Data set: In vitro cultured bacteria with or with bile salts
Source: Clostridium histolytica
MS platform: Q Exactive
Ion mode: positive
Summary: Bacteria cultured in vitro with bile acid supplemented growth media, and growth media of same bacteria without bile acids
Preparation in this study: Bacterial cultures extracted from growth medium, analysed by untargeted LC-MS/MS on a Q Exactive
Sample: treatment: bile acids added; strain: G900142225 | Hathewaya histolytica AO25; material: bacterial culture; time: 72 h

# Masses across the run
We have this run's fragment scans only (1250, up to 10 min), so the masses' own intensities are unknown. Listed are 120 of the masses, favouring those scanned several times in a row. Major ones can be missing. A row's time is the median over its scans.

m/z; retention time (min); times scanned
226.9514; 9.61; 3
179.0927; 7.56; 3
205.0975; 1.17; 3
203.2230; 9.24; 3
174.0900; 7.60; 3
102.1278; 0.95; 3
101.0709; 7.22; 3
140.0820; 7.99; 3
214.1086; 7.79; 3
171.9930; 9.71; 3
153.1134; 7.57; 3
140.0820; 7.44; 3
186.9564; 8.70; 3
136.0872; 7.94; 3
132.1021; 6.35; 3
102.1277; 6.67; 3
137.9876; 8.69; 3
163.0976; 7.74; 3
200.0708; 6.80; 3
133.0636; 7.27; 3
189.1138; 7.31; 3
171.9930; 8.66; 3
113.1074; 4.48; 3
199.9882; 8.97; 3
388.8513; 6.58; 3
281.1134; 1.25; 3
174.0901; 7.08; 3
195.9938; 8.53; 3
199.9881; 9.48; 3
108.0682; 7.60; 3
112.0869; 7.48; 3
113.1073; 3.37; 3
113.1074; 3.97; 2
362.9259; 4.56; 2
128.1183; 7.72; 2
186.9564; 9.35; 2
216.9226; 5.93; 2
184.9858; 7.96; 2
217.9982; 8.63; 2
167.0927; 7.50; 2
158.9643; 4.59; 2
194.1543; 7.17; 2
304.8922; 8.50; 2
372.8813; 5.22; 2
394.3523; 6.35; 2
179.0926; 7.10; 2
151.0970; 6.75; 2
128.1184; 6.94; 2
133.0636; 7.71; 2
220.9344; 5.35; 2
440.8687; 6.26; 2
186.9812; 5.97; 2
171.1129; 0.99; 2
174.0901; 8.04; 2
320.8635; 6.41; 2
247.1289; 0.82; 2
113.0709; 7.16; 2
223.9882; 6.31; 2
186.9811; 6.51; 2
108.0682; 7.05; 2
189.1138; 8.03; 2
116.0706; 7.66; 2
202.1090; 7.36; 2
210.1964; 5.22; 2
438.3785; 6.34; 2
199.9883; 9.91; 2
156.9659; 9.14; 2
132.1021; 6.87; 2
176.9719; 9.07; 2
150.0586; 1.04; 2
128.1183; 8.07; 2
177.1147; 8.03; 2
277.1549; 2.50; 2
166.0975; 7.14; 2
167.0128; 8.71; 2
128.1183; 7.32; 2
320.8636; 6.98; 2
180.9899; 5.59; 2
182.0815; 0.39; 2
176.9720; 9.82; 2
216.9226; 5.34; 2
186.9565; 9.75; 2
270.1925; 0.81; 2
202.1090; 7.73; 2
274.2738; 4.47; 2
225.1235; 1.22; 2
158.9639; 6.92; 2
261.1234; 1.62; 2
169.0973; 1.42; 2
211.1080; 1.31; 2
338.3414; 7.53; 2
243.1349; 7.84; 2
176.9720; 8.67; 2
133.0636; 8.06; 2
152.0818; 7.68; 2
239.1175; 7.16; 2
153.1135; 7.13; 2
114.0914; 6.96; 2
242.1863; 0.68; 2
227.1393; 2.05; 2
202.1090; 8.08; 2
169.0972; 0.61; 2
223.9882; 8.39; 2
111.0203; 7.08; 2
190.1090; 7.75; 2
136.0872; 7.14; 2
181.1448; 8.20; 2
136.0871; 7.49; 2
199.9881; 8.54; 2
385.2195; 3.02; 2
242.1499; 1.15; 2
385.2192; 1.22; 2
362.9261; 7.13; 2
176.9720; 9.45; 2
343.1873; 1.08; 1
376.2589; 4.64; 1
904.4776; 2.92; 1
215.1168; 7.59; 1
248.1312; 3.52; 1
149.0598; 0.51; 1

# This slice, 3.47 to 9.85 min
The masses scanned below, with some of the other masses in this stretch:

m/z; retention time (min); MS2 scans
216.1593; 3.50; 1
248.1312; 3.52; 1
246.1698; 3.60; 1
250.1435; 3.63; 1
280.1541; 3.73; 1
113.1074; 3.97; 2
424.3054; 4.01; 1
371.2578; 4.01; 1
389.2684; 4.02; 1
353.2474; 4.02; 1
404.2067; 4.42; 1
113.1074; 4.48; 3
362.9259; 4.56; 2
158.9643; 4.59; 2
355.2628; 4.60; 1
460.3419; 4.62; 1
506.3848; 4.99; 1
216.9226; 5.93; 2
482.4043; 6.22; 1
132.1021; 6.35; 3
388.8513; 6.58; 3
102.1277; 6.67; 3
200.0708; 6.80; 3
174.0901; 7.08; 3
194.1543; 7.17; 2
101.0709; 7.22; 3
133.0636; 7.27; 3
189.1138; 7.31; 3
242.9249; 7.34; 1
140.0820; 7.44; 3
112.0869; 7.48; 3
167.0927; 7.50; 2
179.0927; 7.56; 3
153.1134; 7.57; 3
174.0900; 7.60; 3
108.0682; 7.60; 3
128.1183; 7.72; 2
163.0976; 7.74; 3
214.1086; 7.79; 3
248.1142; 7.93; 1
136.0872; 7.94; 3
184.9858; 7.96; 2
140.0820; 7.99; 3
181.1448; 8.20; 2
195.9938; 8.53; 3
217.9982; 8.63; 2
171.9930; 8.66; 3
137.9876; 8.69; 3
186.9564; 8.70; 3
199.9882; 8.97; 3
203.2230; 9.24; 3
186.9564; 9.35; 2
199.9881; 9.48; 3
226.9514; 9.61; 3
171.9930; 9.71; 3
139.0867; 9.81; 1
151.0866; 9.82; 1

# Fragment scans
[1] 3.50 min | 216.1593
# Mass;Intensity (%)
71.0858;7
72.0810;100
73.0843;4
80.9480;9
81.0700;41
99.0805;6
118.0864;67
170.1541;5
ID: Likely formula C11H21NO3 ([M+H]+, ion C11H22NO3+). Confidence 0.96.
Peak formulas, by exact mass:
71.0858 C5H11+
72.0810 C4H10N+
81.0700 C6H9+
99.0805 C6H11O+
118.0864 C5H12NO2+
170.1541 C10H20NO+

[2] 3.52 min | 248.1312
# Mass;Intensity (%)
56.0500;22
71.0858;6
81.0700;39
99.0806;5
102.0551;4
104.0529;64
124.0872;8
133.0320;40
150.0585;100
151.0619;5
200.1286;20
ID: Level 2: Met-C6:0 | C11H21NO3S | [M+H]+ | CCCCCC(=O)NC(CCSC)C(=O)O.
Peak formulas, by exact mass:
56.0500 C3H6N+
71.0858 C5H11+ (*CCCCC)
81.0700 C6H9+
99.0806 C6H11O+ (*C(=O)CCCCC)
102.0551 C4H8NO2+
104.0529 C4H10NS+
133.0320 C5H9O2S+ (*C(CCSC)C(=O)O)
150.0585 C5H12NO2S+ (*NC(CCSC)C(=O)O)
200.1286 C10H18NO3+

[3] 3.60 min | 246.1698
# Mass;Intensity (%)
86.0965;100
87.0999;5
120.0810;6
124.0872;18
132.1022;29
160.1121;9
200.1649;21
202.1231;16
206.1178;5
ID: Ion formula C12H24NO4+; adduct and structure open. Confidence 1.00.
Peak formulas, by exact mass:
86.0965 C5H12N+
120.0810 C8H10N+
132.1022 C6H14NO2+
160.1121 C11H14N+
200.1649 C11H22NO2+

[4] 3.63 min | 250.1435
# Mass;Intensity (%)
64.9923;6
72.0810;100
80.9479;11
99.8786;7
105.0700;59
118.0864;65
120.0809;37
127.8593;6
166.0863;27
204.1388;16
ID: Ion formula C14H20NO3+; adduct and structure open. Confidence 1.00. Class: Carboxylic acids and derivatives.
Peak formulas, by exact mass:
72.0810 C4H10N+
105.0700 C8H9+
118.0864 C5H12NO2+
120.0809 C8H10N+
166.0863 C9H12NO2+
204.1388 C13H18NO+

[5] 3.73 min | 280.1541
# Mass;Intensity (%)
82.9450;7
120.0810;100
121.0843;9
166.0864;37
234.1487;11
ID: Ion formula C15H22NO4+; adduct and structure open. Confidence 1.00. Class: Carboxylic acids and derivatives.
Peak formulas, by exact mass:
120.0810 C8H10N+
166.0864 C9H12NO2+
234.1487 C14H20NO2+

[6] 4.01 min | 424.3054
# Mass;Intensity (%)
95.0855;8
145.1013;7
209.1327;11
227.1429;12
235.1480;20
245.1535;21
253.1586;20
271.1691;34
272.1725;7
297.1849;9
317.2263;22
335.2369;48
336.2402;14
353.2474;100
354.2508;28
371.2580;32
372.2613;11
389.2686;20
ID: [M+NH4]+ of C24H38O5; best candidate, uncertain: 7-Ketodeoxycholic acid, CC(CCC(=O)O)C1CCC2C3C(=O)CC4CC(O)CCC4(C)C3CC(O)C12C. Confidence 0.67.
Peak formulas, by exact mass:
95.0855 C7H11+
145.1013 C11H13+
209.1327 C16H17+
227.1429 C16H19O+
335.2369 C24H31O+
353.2474 C24H33O2+
371.2580 C24H35O3+
389.2686 C24H37O4+
Structure candidates for C24H38O5 [M+NH4]+, most likely first:
0.67 7-Ketodeoxycholic acid, CC(CCC(=O)O)C1CCC2C3C(=O)CC4CC(O)CCC4(C)C3CC(O)C12C
0.33 other

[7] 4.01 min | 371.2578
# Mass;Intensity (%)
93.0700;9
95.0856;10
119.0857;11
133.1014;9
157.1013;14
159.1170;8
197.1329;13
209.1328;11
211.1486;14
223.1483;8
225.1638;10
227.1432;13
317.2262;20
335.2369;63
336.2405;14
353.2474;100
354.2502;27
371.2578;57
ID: Elutes with scan 6, and together they fit one molecule, C24H38O5, as [M+NH4]+ there and [M+H-2H2O]+ here. So this ion is probably C24H35O3+.
Peak formulas, by exact mass:
93.0700 C7H9+
95.0856 C7H11+
119.0857 C9H11+
133.1014 C10H13+
157.1013 C12H13+
159.1170 C12H15+
197.1329 C15H17+
209.1328 C16H17+
211.1486 C16H19+
223.1483 C17H19+
225.1638 C17H21+
227.1432 C16H19O+
317.2262 C24H29+
335.2369 C24H31O+
353.2474 C24H33O2+
371.2578 C24H35O3+ precursor

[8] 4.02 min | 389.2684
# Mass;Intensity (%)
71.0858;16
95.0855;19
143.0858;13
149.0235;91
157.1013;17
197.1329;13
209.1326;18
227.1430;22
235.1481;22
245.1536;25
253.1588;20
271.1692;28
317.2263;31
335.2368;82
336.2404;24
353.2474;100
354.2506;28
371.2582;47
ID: Comes out with scan 6, and together they fit one molecule, C24H38O5, as [M+NH4]+ there and [M+H-H2O]+ here. So this ion is probably C24H37O4+.
Peak formulas, by exact mass:
71.0858 C5H11+
95.0855 C7H11+
143.0858 C11H11+
149.0235 C8H5O3+
157.1013 C12H13+
197.1329 C15H17+
209.1326 C16H17+
227.1430 C16H19O+
245.1536 C16H21O2+
271.1692 C18H23O2+
317.2263 C24H29+
335.2368 C24H31O+
353.2474 C24H33O2+
371.2582 C24H35O3+

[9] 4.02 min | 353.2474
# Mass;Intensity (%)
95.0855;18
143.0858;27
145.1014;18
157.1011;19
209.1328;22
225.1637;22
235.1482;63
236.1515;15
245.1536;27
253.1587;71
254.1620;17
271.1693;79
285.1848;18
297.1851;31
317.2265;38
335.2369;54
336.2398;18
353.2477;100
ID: Ion formula C24H33O2+; adduct and structure open. Confidence 0.99.
Peak formulas, by exact mass:
95.0855 C7H11+
143.0858 C11H11+
145.1014 C11H13+
157.1011 C12H13+
209.1328 C16H17+
225.1637 C17H21+
235.1482 C18H19+
245.1536 C16H21O2+
253.1587 C18H21O+
271.1693 C18H23O2+
285.1848 C19H25O2+
297.1851 C20H25O2+
317.2265 C24H29+
335.2369 C24H31O+
353.2477 C24H33O2+ precursor

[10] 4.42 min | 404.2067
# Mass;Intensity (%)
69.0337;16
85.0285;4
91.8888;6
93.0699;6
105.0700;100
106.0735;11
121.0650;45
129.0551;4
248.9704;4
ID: Likely formula C22H26O6 ([M+NH4]+, ion C22H30NO6+). Confidence 0.95.
Peak formulas, by exact mass:
69.0337 C4H5O+
85.0285 C4H5O2+
93.0699 C7H9+
105.0700 C8H9+
121.0650 C8H9O+
129.0551 C6H9O3+
Structure candidates for C22H26O6 [M+NH4]+, most likely first:
0.47 Cc1ccc(C2OC3COC(c4ccc(C)cc4)OC3C(C(O)CO)O2)cc1
0.09 Cc1ccc(C2OCC(C(O)C(O)C3COC(c4ccc(C)cc4)O3)O2)cc1
0.04 Cc1ccccc1C1OC2COC(c3ccccc3C)OC2C(C(O)CO)O1
0.03 Cc1ccc(C2OCC(C3OC(c4ccc(C)cc4)OC3C(O)CO)O2)cc1
0.37 other

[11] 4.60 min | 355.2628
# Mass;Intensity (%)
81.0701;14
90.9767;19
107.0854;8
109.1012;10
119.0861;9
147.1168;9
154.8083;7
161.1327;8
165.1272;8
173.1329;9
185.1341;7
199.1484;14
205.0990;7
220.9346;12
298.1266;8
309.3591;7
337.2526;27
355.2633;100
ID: Ion formula C24H35O2+; adduct and structure open. May be an in-source fragment. Confidence 0.92.
Peak formulas, by exact mass:
81.0701 C6H9+
107.0854 C8H11+
109.1012 C8H13+
119.0861 C9H11+
147.1168 C11H15+
161.1327 C12H17+
165.1272 C11H17O+
173.1329 C13H17+
199.1484 C15H19+
337.2526 C24H33O+
355.2633 C24H35O2+ precursor

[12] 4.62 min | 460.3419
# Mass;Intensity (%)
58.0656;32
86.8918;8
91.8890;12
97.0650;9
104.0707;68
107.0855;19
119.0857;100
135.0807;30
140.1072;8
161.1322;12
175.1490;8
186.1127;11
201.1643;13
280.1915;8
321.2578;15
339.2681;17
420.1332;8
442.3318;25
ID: Ion formula C28H46NO4+; adduct and structure open. Confidence 0.99.
Peak formulas, by exact mass:
58.0656 C3H8N+
97.0650 C6H9O+
104.0707 C4H10NO2+
107.0855 C8H11+
119.0857 C9H11+
135.0807 C9H11O+
140.1072 C8H14NO+
161.1322 C12H17+
175.1490 C13H19+
186.1127 C9H16NO3+
201.1643 C15H21+
280.1915 C16H26NO3+
339.2681 C24H35O+
442.3318 C28H44NO3+

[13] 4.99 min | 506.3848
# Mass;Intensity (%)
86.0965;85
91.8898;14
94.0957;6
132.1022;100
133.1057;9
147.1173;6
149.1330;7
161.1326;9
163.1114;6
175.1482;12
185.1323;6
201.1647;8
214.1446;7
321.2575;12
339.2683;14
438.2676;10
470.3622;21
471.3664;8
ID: Likely formula C30H51NO5 ([M+H]+, ion C30H52NO5+). Confidence 0.97.
Peak formulas, by exact mass:
86.0965 C5H12N+
132.1022 C6H14NO2+
147.1173 C11H15+
149.1330 C11H17+
161.1326 C12H17+
163.1114 C11H15O+
175.1482 C13H19+
185.1323 C14H17+
201.1647 C15H21+
214.1446 C11H20NO3+
470.3622 C30H48NO3+

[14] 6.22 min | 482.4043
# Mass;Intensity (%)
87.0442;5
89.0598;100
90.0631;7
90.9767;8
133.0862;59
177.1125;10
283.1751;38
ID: Likely formula C25H52O7 ([M+NH4]+, ion C25H56NO7+). Confidence 0.91.
Peak formulas, by exact mass:
87.0442 C4H7O2+
283.1751 C12H27O7+
Structure candidates for C25H52O7 [M+NH4]+, most likely first:
0.28 CCCCCCCCCCCCCOCCOCCOCCOCCOCCOCCO
0.06 CCCCCCCCCCCC(C)OCCOCCOCCOCCOCCOCCO (in silico)
0.66 other

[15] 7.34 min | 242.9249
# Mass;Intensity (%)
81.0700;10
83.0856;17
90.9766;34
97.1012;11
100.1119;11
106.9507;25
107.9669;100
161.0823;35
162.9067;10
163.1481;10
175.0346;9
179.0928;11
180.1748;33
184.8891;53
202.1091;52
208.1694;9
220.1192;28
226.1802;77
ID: No confident match or formula.

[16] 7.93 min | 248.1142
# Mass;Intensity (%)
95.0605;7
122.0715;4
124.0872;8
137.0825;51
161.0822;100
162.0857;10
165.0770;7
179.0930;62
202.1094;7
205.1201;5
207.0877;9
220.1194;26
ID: Ion formula probably C11H14N5O2+. Confidence 0.61.
Peak formulas, by exact mass:
95.0605 C5H7N2+
122.0715 C6H8N3+
124.0872 C6H10N3+
137.0825 C6H9N4+
161.0822 C8H9N4+
165.0770 C7H9N4O+
179.0930 C8H11N4O+
202.1094 C10H12N5+
207.0877 C9H11N4O2+
220.1194 C10H14N5O+

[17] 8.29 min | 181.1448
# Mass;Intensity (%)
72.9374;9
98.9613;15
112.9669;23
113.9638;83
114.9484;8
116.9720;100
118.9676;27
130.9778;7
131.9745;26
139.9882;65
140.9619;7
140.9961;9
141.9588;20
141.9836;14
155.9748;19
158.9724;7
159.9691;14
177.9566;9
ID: Ion formula probably C9H17N4+. This ion alone may not settle the call. Much of the strong signal is not assigned to this ion.

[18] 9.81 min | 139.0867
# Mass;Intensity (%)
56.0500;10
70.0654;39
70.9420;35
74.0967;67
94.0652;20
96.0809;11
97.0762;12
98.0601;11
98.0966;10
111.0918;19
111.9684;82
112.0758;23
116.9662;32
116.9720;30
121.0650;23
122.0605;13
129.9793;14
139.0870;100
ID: Ion formula probably C7H11N2O+. The call may need more than this one scan.

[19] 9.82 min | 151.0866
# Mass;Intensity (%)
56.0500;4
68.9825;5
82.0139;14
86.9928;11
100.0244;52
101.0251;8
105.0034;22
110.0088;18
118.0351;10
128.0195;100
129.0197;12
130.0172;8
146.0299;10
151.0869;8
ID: Ion formula probably C8H11N2O+. This ion alone may not settle the call. Much of the strong signal is not assigned to this ion.

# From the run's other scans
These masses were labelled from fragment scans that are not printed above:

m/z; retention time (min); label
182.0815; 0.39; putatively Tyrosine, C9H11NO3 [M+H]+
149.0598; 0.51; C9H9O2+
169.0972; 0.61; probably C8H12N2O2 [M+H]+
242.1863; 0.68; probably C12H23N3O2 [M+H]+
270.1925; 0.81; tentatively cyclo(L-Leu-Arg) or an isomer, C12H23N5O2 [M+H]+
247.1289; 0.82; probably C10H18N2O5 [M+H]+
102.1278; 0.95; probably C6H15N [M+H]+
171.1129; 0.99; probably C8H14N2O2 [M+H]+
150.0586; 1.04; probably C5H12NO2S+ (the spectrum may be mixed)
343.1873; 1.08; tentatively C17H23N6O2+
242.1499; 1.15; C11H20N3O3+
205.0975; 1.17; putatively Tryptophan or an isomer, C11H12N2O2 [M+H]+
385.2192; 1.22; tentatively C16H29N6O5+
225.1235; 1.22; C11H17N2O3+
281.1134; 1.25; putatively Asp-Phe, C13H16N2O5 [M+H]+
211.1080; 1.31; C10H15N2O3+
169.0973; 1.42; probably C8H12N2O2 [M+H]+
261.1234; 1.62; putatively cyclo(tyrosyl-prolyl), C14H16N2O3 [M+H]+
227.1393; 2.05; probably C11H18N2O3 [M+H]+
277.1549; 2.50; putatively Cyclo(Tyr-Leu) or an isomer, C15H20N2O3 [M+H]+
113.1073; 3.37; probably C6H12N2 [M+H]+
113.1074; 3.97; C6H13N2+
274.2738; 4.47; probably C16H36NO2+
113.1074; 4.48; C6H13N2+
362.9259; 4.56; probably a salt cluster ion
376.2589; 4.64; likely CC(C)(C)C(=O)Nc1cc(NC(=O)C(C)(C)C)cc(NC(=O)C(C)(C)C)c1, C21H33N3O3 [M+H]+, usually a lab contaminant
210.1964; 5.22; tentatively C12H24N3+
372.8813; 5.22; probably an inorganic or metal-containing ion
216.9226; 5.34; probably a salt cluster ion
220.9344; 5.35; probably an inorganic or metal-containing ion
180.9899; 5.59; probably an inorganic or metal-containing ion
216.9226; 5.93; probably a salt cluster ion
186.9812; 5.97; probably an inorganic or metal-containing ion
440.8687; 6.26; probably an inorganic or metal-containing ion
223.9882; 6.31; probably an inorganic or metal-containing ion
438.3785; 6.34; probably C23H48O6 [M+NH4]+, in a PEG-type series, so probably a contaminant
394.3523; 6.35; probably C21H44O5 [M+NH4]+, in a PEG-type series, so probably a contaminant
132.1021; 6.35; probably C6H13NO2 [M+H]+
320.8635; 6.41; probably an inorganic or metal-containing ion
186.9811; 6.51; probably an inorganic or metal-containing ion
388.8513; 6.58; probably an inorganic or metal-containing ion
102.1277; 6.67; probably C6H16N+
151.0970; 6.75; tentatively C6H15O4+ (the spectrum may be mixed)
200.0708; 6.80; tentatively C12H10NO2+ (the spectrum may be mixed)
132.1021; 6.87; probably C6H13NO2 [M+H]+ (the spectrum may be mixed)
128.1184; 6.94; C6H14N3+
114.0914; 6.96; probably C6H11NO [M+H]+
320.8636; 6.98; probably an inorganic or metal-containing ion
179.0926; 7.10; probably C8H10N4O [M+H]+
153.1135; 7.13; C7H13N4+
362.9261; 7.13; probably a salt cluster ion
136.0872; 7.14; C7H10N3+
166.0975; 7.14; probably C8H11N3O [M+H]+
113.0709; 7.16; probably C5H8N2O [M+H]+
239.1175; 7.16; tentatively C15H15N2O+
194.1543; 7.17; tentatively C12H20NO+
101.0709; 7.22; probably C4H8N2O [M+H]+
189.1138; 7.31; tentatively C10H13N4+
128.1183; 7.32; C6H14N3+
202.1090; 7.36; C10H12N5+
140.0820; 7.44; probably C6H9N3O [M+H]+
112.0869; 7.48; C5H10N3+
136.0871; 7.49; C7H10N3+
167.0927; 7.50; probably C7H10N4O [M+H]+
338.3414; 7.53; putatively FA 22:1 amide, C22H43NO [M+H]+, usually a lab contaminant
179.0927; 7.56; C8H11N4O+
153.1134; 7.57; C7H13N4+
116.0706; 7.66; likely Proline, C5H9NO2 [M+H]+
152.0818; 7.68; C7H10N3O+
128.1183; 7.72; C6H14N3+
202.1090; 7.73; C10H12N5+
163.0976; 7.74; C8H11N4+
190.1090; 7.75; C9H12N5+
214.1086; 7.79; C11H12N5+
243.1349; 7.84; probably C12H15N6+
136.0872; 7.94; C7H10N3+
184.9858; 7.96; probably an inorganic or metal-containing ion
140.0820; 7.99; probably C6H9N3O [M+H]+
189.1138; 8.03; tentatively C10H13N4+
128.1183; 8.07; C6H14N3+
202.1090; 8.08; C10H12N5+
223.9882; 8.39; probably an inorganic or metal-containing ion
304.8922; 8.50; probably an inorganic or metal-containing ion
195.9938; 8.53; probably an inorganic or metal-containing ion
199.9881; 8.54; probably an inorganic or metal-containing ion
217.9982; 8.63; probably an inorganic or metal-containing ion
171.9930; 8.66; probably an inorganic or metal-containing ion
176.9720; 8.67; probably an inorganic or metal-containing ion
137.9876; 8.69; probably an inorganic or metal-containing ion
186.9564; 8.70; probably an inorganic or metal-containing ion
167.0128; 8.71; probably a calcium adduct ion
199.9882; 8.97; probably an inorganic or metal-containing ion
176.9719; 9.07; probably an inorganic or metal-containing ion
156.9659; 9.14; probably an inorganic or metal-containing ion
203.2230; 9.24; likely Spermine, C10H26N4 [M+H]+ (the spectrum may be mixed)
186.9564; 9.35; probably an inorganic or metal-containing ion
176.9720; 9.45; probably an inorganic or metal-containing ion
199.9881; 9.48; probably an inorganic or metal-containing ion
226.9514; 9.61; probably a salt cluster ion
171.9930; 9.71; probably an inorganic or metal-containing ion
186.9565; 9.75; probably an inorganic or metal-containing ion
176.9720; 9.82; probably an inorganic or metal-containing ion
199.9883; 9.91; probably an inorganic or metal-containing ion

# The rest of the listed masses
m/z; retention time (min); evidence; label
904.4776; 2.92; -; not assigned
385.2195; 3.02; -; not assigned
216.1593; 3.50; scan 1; probably C11H21NO3 [M+H]+
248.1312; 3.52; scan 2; putatively Met-C6:0, C11H21NO3S [M+H]+
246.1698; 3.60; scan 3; C12H24NO4+
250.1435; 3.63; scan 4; C14H20NO3+
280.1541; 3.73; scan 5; C15H22NO4+
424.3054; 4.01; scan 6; tentatively 7-Ketodeoxycholic acid, C24H38O5 [M+NH4]+
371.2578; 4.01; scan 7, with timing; probably [M+H-2H2O]+ of the molecule that gives 424.3054 (tentatively 7-Ketodeoxycholic acid)
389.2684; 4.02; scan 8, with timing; probably [M+H-H2O]+ of the molecule that gives 424.3054 (tentatively 7-Ketodeoxycholic acid)
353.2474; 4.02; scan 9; C24H33O2+
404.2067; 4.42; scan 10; probably C22H26O6 [M+NH4]+
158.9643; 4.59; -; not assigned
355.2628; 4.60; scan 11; C24H35O2+
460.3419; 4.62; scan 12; C28H46NO4+
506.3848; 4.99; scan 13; probably C30H51NO5 [M+H]+
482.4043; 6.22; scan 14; probably C25H52O7 [M+NH4]+, in a PEG-type series, so probably a contaminant
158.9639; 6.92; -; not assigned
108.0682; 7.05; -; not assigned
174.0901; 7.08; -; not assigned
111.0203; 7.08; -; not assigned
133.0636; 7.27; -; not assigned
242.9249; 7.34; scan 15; not assigned
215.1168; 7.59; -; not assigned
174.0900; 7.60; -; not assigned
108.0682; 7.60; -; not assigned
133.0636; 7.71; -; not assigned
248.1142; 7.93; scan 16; tentatively C11H14N5O2+
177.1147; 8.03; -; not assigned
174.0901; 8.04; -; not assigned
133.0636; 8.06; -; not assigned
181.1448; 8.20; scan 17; tentatively C9H17N4+ (the spectrum may be mixed)
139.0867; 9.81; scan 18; tentatively C7H11N2O+
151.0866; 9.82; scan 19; tentatively C8H11N2O+ (the spectrum may be mixed)

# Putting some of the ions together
- At 4.01 min, 3 masses probably come from one molecule, tentatively 7-Ketodeoxycholic acid (C24H38O5): 424.3054 [M+NH4]+, 389.2684 [M+H-H2O]+ and 371.2578 [M+H-2H2O]+.